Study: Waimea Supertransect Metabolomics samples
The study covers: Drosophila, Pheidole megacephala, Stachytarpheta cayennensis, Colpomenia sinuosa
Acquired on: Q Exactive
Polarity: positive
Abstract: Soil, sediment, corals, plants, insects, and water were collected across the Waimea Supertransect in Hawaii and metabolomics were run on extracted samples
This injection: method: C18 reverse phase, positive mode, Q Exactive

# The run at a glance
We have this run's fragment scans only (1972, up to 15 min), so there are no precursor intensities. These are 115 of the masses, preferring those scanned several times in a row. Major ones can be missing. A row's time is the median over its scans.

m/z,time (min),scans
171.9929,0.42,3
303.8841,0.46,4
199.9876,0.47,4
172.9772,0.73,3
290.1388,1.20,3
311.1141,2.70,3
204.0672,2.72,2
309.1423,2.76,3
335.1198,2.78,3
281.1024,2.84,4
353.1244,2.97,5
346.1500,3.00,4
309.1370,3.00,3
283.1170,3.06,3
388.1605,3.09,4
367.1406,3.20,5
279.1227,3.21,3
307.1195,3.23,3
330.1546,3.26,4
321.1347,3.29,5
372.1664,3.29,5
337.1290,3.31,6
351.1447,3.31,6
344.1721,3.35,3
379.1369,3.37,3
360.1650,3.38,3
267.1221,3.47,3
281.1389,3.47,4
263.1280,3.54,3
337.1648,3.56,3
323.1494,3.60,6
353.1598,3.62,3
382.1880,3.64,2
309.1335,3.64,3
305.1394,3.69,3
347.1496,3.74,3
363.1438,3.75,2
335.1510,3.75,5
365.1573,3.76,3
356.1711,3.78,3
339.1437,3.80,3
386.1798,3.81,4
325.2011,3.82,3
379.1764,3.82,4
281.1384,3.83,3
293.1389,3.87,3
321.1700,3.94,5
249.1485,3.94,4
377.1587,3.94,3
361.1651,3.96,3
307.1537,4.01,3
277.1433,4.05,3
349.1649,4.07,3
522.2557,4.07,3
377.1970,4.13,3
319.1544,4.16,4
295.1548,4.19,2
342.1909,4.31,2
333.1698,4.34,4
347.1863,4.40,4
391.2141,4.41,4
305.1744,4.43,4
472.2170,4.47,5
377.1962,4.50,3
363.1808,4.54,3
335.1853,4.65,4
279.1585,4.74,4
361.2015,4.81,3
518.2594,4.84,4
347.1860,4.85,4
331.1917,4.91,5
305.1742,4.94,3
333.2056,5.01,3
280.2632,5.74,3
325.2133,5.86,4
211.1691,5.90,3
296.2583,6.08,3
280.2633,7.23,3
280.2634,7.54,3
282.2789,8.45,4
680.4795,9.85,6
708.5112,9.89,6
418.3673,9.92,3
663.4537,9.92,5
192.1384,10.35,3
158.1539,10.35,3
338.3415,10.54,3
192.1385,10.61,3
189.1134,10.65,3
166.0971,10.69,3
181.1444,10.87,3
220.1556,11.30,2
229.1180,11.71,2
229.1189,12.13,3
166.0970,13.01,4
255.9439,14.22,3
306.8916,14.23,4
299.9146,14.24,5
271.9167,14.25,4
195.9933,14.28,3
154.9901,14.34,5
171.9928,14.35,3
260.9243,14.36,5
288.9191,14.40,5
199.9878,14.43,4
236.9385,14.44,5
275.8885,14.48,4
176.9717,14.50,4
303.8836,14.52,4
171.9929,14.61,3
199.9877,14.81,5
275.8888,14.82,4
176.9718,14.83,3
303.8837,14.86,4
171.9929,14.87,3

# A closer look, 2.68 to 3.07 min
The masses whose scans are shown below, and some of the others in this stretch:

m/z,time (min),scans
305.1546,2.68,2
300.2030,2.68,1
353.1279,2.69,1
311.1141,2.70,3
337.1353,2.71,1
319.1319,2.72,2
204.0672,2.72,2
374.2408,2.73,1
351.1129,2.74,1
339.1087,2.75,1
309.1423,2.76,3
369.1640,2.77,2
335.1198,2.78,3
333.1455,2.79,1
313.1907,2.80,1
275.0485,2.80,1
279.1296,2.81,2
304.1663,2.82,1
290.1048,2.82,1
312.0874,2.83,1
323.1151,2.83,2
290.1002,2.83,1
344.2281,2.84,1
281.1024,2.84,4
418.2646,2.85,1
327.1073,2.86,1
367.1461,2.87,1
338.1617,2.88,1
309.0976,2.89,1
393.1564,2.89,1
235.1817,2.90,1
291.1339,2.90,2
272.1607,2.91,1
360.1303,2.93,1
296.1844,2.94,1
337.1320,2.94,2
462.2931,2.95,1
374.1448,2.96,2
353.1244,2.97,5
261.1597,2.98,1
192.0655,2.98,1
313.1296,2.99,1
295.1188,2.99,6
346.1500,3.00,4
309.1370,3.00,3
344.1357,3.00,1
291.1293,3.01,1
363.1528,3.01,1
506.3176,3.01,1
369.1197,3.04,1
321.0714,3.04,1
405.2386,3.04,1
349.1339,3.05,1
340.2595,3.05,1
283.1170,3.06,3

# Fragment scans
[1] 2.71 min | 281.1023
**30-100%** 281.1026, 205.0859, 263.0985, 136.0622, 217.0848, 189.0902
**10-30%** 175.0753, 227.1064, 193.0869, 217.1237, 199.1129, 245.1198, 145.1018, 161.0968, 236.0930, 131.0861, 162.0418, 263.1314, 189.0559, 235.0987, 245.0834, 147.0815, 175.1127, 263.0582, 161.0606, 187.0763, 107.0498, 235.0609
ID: Tentative composition C14H17O6+. A better scan would help confirm this. (p = 0.79).
Peaks: 107.0498 C7H7O+ | 131.0861 C10H11+ | 145.1018 C11H13+ | 147.0815 C10H11O+ | 161.0606 C10H9O2+ | 161.0968 C11H13O+ | 175.0753 C11H11O2+ | 175.1127 C12H15O+ | 187.0763 C12H11O2+ (C2H6O4 lost) | 189.0559 C11H9O3+ (C3H8O3 lost) | 193.0869 C11H13O3+ (C3H4O3 lost) | 205.0859 C12H13O3+ (C2H4O3 lost) | 235.0609 C12H11O5+ (C2H6O lost) | 281.1026 C14H17O6+ precursor

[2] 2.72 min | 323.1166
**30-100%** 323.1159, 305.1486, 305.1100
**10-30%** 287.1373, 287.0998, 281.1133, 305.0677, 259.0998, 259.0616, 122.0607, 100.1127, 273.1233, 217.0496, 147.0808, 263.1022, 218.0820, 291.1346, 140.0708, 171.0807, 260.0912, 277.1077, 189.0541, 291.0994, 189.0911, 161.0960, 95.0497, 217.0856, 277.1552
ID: Fragments with one fitting formula: 122.0607 C7H8NO+, 100.1127 C6H14N+, 95.0497 C6H7O+.

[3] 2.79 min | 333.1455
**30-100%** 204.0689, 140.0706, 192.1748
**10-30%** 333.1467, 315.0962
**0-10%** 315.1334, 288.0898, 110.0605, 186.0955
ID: Tentative composition C17H21N2O5+. A better scan would help confirm this. (p = 0.55).
Peaks: 110.0605 C6H8NO+ | 140.0706 C7H10NO2+ | 204.0689 C14H8N2+• | 315.1334 C17H19N2O4+ (H2O lost) | 333.1467 C17H21N2O5+ precursor

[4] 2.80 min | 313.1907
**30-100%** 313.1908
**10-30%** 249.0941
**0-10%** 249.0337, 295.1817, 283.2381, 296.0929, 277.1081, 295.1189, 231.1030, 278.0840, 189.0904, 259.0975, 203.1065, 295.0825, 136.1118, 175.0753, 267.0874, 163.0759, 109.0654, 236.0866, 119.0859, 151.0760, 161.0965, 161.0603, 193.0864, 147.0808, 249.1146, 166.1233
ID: Tentative composition C19H25N2O2+.

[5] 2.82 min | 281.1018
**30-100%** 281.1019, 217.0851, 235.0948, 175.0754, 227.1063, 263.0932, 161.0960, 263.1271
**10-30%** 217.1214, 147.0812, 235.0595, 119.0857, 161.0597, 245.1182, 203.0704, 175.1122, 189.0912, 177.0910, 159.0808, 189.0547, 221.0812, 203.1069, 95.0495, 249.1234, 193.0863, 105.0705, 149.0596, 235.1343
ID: Composition C14H17O6+; not identified further. (p = 0.98).
Peaks: 95.0495 C6H7O+ | 105.0705 C8H9+ | 119.0857 C9H11+ | 147.0812 C10H11O+ | 149.0596 C9H9O2+ | 159.0808 C11H11O+ | 161.0597 C10H9O2+ | 161.0960 C11H13O+ | 175.0754 C11H11O2+ | 175.1122 C12H15O+ | 177.0910 C11H13O2+ | 189.0547 C11H9O3+ (C3H8O3 lost) | 189.0912 C12H13O2+ (C2H4O4 lost) | 193.0863 C11H13O3+ (C3H4O3 lost) | 203.0704 C12H11O3+ (C2H6O3 lost) | 203.1069 C13H15O2+ (CH2O4 lost) | 221.0812 C12H13O4+ (C2H4O2 lost) | 263.0932 C14H15O5+ (H2O lost) | 281.1019 C14H17O6+ precursor

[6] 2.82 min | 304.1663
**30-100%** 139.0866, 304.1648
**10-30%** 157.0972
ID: Ranked ion formulas (unconfirmed): C16H22N3O3+ 0.34.

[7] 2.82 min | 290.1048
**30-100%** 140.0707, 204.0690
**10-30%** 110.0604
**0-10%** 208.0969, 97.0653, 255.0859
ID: Ranked ion formulas (unconfirmed): C12H20NO5S+ 0.85. If right, neutral C12H19NO5S, [M+H]+. Under C12H20NO5S+: peaks explained: 208.0969 C11H14NO3+, 204.0690 C8H14NO3S+, 140.0707 C7H10NO2+, 110.0604 C6H8NO+, 97.0653 C6H9O+.

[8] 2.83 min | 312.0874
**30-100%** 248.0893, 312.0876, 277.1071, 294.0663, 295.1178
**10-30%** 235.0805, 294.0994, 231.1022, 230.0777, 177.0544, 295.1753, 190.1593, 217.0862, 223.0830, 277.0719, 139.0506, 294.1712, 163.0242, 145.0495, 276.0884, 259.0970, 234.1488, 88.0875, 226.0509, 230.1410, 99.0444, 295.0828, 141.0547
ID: Fragments with one fitting formula: 139.0506 C6H7N2O2+, 99.0444 C5H7O2+, 88.0875 C3H10N3+.

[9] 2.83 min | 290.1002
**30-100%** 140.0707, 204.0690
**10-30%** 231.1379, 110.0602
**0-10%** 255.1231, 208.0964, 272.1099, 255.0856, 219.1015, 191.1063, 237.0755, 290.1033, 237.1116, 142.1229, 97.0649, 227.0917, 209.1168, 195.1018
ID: Tentative composition C13H17NNaO5+. (p = 0.52).
Peaks: 97.0649 C6H9O+ | 110.0602 C6H8NO+ | 140.0707 C7H10NO2+ | 191.1063 C12H15O2+ (CH2NNaO3 lost) | 195.1018 C11H15O3+ (C2H2NNaO2 lost) | 208.0964 C11H14NO3+ (C2H3NaO2 lost) | 209.1168 C12H17O3+ (CNNaO2 lost) | 219.1015 C13H15O3+ (H2NNaO2 lost) | 227.0917 C11H15O5+ (C2H2NNa lost) | 237.0755 C12H13O5+ (CH4NNa lost) | 237.1116 C13H17O4+ (NNaO lost) | 290.1033 C13H17NNaO5+ precursor

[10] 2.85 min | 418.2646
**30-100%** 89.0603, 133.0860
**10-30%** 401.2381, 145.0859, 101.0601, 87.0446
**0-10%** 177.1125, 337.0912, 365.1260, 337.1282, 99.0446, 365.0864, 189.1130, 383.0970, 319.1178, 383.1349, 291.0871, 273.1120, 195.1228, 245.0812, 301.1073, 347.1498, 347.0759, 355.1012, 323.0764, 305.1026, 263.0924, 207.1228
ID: Likely formula C17H36O10 ([M+NH4]+, ion C17H40NO10+). (p = 0.98).
Peaks: 87.0446 C4H7O2+ | 89.0603 C4H9O2+ | 99.0446 C5H7O2+ | 101.0601 C5H9O2+ | 133.0860 C6H13O3+ | 145.0859 C7H13O3+ | 177.1125 C8H17O4+ | 189.1130 C9H17O4+ | 195.1228 C8H19O5+ | 207.1228 C9H19O5+ | 401.2381 C17H37O10+ (NH3 lost)

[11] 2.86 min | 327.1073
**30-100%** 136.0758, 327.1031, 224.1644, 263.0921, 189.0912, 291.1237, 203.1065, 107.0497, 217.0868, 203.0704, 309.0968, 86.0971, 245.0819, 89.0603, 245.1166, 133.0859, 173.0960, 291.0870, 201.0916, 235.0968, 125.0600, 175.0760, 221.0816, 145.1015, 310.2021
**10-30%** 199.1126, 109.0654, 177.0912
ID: Mass differences fit H2O to 309.0968, 2 H2O to 291.0870, CH2O2 + H2O to 263.0921. Fragments with one fitting formula: 145.1015 C11H13+, 109.0654 C7H9O+, 107.0497 C7H7O+, 89.0603 C4H9O2+, 86.0971 C5H12N+. Commonly read as 89.0603 (polyethylene glycol unit), 86.0971 (leucine or isoleucine immonium), though other structures fit.

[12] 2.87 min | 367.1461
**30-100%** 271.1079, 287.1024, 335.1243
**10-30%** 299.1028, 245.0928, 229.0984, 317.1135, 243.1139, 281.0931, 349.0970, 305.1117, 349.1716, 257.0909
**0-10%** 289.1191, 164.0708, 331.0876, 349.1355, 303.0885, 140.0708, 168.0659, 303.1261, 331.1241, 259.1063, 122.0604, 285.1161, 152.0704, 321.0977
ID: Tentative composition C21H20FN2O3+. A better scan would help confirm this. (p = 0.70).
Peaks: 122.0604 C7H8NO+ | 140.0708 C7H10NO2+ | 152.0704 C8H10NO2+ | 164.0708 C9H10NO2+ | 168.0659 C8H10NO3+ | 245.0928 C13H13N2O3+ | 271.1079 C15H15N2O3+ (C6H5F lost) | 281.0931 C16H13N2O3+ (C5H7F lost) | 331.1241 C21H16FN2O+ (2 H2O lost) | 349.1355 C21H18FN2O2+ (H2O lost)

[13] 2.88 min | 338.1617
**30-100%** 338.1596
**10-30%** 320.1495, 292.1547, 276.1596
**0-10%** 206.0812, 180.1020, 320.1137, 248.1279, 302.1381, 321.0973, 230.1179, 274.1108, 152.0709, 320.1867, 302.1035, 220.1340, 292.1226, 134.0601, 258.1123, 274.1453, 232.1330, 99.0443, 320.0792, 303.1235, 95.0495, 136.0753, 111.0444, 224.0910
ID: Tentative composition C17H24NO6+. (p = 0.78).
Peaks: 95.0495 C6H7O+ | 99.0443 C5H7O2+ | 111.0444 C6H7O2+ | 134.0601 C8H8NO+ | 136.0753 C8H10NO+ | 152.0709 C8H10NO2+ | 180.1020 C10H14NO2+ | 206.0812 C11H12NO3+ | 220.1340 C13H18NO2+ | 230.1179 C14H16NO2+ | 232.1330 C14H18NO2+ | 248.1279 C14H18NO3+ (C3H6O3 lost) | 258.1123 C15H16NO3+ | 274.1453 C16H20NO3+ (CH2O2 + H2O lost) | 276.1596 C16H22NO3+ (CH2O3 lost) | 292.1547 C16H22NO4+ (CH2O2 lost) | 302.1381 C17H20NO4+ (2 H2O lost) | 303.1235 C17H19O5+ (H2O + NH3 lost) | 320.1495 C17H22NO5+ (H2O lost) | 338.1596 C17H24NO6+ precursor

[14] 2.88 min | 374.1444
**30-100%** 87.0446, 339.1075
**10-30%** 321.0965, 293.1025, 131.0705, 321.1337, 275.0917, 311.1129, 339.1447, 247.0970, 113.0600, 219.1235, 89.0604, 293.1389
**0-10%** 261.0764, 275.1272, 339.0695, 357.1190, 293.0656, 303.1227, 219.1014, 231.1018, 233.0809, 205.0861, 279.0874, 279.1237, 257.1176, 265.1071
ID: Likely formula C16H20O9 ([M+NH4]+, ion C16H24NO9+). (p = 0.98).
Peaks: 87.0446 C4H7O2+ | 89.0604 C4H9O2+ | 113.0600 C6H9O2+ | 131.0705 C6H11O3+ | 205.0861 C12H13O3+ | 219.1014 C13H15O3+ | 219.1235 C10H19O5+ | 231.1018 C14H15O3+ | 233.0809 C13H13O4+ | 247.0970 C14H15O4+ | 261.0764 C14H13O5+ | 265.1071 C14H17O5+ | 275.0917 C15H15O5+ | 279.0874 C14H15O6+ | 279.1237 C15H19O5+ (CH5NO4 lost) | 293.0656 C14H13O7+ | 293.1025 C15H17O6+ | 311.1129 C15H19O7+ (CH5NO2 lost) | 321.0965 C16H17O7+ (2 H2O + NH3 lost) | 339.1075 C16H19O8+ (H2O + NH3 lost) | 357.1190 C16H21O9+ (NH3 lost)

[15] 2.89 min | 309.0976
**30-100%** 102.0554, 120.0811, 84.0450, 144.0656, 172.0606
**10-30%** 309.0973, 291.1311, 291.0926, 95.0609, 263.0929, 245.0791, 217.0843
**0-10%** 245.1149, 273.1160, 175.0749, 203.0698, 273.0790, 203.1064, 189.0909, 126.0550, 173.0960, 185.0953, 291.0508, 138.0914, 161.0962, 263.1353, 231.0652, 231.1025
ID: Mass differences fit CH2O2 to 263.0929. Ranked ion formulas (unconfirmed): C16H13N4O3+ 0.59. If right, neutral C16H12N4O3, [M+H]+. Under C16H13N4O3+: assigned product ions: 273.0790 C16H9N4O+, 263.0929 C15H11N4O+, 126.0550 C6H8NO2+, 95.0609 C5H7N2+, 84.0450 C4H6NO+.

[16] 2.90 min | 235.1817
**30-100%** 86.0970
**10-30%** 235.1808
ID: Likely formula C14H22N2O ([M+H]+, ion C14H23N2O+). (p = 0.96).
Peaks: 86.0970 C5H12N+ | 235.1808 C14H23N2O+ precursor

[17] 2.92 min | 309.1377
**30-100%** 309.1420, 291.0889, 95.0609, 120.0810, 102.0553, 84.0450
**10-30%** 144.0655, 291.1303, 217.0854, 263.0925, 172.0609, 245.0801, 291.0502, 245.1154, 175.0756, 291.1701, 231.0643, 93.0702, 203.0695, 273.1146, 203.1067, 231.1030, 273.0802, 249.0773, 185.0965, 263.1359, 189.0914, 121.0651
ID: Fragments with one fitting formula: 120.0810 C8H10N+, 102.0553 C4H8NO2+, 95.0609 C5H7N2+, 93.0702 C7H9+, 84.0450 C4H6NO+. Commonly read as 120.0810 (phenylalanine immonium), 84.0450 (glutamate or glutamine fragment), though other structures fit.

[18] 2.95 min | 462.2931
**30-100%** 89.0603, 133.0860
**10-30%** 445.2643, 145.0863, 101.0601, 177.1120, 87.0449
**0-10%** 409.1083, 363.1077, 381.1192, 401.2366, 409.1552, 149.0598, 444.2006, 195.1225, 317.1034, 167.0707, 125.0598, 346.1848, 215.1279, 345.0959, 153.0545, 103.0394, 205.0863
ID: Likely formula C19H40O11 ([M+NH4]+, ion C19H44NO11+). (p = 0.96).
Peaks: 87.0449 C4H7O2+ | 89.0603 C4H9O2+ | 101.0601 C5H9O2+ | 103.0394 C4H7O3+ | 125.0598 C7H9O2+ | 133.0860 C6H13O3+ | 145.0863 C7H13O3+ | 149.0598 C9H9O2+ | 153.0545 C8H9O3+ | 167.0707 C9H11O3+ | 177.1120 C8H17O4+ | 195.1225 C8H19O5+ | 205.0863 C12H13O3+ | 215.1279 C11H19O4+ | 445.2643 C19H41O11+ (NH3 lost)

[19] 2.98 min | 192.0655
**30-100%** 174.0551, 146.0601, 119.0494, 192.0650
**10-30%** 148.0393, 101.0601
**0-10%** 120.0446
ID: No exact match. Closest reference: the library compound, O=C(O)CCN1Cc2ccccc2C1=O ([M+H]+ 206.0812), shifted by -14.0157 (-CH2). Likely C10H9NO3, observed as [M+H]+. The scaffold is a hypothesis.
Peaks: 119.0494 C8H7O+ (C2H3NO2 lost) | 120.0446 C7H6NO+ (C3H4O2 lost) | 146.0601 C9H8NO+ (CH2O2 lost) | 174.0551 C10H8NO2+ (H2O lost) | 192.0650 C10H10NO3+ precursor

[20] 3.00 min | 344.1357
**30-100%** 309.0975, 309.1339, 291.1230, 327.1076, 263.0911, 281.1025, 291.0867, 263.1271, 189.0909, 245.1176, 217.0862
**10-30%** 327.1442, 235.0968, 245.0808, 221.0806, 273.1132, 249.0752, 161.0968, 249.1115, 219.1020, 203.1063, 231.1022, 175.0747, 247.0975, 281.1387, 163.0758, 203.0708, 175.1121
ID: Likely formula C15H18O8 ([M+NH4]+, ion C15H22NO8+). (p = 0.94).
Peaks: 161.0968 C11H13O+ | 163.0758 C10H11O2+ | 175.1121 C12H15O+ | 189.0909 C12H13O2+ | 203.0708 C12H11O3+ | 203.1063 C13H15O2+ | 217.0862 C13H13O3+ | 219.1020 C13H15O3+ | 221.0806 C12H13O4+ | 231.1022 C14H15O3+ | 235.0968 C13H15O4+ | 245.0808 C14H13O4+ | 247.0975 C14H15O4+ | 249.0752 C13H13O5+ | 263.0911 C14H15O5+ | 281.1025 C14H17O6+ (CH5NO2 lost) | 291.0867 C15H15O6+ (2 H2O + NH3 lost) | 309.0975 C15H17O7+ (H2O + NH3 lost) | 327.1076 C15H19O8+ (NH3 lost)

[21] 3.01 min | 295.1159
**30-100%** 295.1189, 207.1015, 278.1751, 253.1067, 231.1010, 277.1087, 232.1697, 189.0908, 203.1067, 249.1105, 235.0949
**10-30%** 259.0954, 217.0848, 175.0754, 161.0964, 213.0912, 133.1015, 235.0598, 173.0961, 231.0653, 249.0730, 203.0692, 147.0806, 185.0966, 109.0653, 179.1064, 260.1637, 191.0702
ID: Likely formula C15H18O6 ([M+H]+, ion C15H19O6+). (p = 0.95).
Peaks: 109.0653 C7H9O+ | 133.1015 C10H13+ | 147.0806 C10H11O+ | 161.0964 C11H13O+ | 173.0961 C12H13O+ | 175.0754 C11H11O2+ | 179.1064 C11H15O2+ | 185.0966 C13H13O+ | 189.0908 C12H13O2+ | 191.0702 C11H11O3+ | 203.1067 C13H15O2+ (C2H4O4 lost) | 207.1015 C12H15O3+ (C3H4O3 lost) | 213.0912 C14H13O2+ | 231.0653 C13H11O4+ | 231.1010 C14H15O3+ (CH2O2 + H2O lost) | 235.0598 C12H11O5+ (C3H8O lost) | 253.1067 C13H17O5+ (C2H2O lost) | 277.1087 C15H17O5+ (H2O lost) | 295.1189 C15H19O6+ precursor

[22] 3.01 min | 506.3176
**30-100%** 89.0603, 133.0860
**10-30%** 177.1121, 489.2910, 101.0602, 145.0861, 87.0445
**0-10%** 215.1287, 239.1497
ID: Likely formula C21H44O12 ([M+NH4]+, ion C21H48NO12+). (p = 0.99).
Peaks: 87.0445 C4H7O2+ | 89.0603 C4H9O2+ | 101.0602 C5H9O2+ | 133.0860 C6H13O3+ | 145.0861 C7H13O3+ | 177.1121 C8H17O4+ | 215.1287 C11H19O4+ | 239.1497 C10H23O6+ | 489.2910 C21H45O12+ (NH3 lost)
Structure candidates for C21H44O12 [M+NH4]+, most likely first: OCCOCCOCCOCCOCCOCC(O)COCCOCCOCCOCCO (in silico), p=0.06 | OCCOCCOCCOCCOCCOCCOCC(O)COCCOCCOCCO (in silico), p=0.06 | something else, p=0.88

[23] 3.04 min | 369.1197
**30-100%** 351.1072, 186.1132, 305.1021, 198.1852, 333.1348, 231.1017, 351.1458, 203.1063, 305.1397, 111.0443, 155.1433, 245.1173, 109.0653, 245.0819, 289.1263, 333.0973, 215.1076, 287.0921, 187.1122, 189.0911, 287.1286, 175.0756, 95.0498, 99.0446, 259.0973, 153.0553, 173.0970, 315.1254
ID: Tentative composition C17H21O9+. This ion alone may not settle the call. (p = 0.67).
Peaks: 95.0498 C6H7O+ | 99.0446 C5H7O2+ | 109.0653 C7H9O+ | 111.0443 C6H7O2+ | 153.0553 C8H9O3+ | 173.0970 C12H13O+ | 175.0756 C11H11O2+ | 187.1122 C13H15O+ | 189.0911 C12H13O2+ | 203.1063 C13H15O2+ | 215.1076 C14H15O2+ | 231.1017 C14H15O3+ | 245.0819 C14H13O4+ | 245.1173 C15H17O3+ | 259.0973 C15H15O4+ | 287.0921 C16H15O5+ | 305.1021 C16H17O6+ (CH2O2 + H2O lost) | 333.0973 C17H17O7+ (2 H2O lost) | 351.1072 C17H19O8+ (H2O lost)

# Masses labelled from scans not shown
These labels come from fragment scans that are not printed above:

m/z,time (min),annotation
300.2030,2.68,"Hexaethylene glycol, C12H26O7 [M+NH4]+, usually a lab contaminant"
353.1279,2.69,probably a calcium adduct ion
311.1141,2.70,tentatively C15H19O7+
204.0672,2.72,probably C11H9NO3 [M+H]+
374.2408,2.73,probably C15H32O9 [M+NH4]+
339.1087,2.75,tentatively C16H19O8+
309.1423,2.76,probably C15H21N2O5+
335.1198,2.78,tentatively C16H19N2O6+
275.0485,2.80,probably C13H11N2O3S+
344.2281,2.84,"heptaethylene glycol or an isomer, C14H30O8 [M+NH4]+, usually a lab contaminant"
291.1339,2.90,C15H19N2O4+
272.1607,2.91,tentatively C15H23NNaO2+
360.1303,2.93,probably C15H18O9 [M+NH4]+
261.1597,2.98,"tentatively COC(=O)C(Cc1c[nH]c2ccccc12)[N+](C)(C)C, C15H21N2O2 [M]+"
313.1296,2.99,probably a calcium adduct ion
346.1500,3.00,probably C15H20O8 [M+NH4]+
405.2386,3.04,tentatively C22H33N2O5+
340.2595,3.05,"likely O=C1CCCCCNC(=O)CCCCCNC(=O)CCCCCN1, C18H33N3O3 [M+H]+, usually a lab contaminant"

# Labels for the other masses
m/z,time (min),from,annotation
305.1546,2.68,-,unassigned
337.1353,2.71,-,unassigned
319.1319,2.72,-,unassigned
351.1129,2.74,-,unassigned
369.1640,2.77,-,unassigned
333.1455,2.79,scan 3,tentatively C17H21N2O5+
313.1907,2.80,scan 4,tentatively C19H25N2O2+
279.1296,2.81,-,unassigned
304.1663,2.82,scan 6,unassigned
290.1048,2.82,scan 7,unassigned
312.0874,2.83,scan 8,unassigned
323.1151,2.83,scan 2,unassigned
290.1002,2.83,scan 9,tentatively C13H17NNaO5+
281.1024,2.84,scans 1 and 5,tentatively C14H17O6+
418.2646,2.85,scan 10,probably C17H36O10 [M+NH4]+
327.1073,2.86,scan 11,unassigned
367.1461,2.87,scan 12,tentatively C21H20FN2O3+
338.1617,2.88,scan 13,tentatively C17H24NO6+
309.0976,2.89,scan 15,unassigned
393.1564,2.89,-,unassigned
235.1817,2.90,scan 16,probably C14H22N2O [M+H]+
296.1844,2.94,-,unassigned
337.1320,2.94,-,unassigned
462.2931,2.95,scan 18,probably C19H40O11 [M+NH4]+
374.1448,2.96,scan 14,probably C16H20O9 [M+NH4]+
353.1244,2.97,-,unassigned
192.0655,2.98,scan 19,probably C10H9NO3 [M+H]+
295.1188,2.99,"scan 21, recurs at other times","probably C15H18O6 [M+H]+ (perhaps background, or a peak's tail)"
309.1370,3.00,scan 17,unassigned
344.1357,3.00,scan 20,probably C15H18O8 [M+NH4]+
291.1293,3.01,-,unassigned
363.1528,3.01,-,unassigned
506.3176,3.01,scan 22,probably C21H44O12 [M+NH4]+
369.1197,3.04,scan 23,tentatively C17H21O9+
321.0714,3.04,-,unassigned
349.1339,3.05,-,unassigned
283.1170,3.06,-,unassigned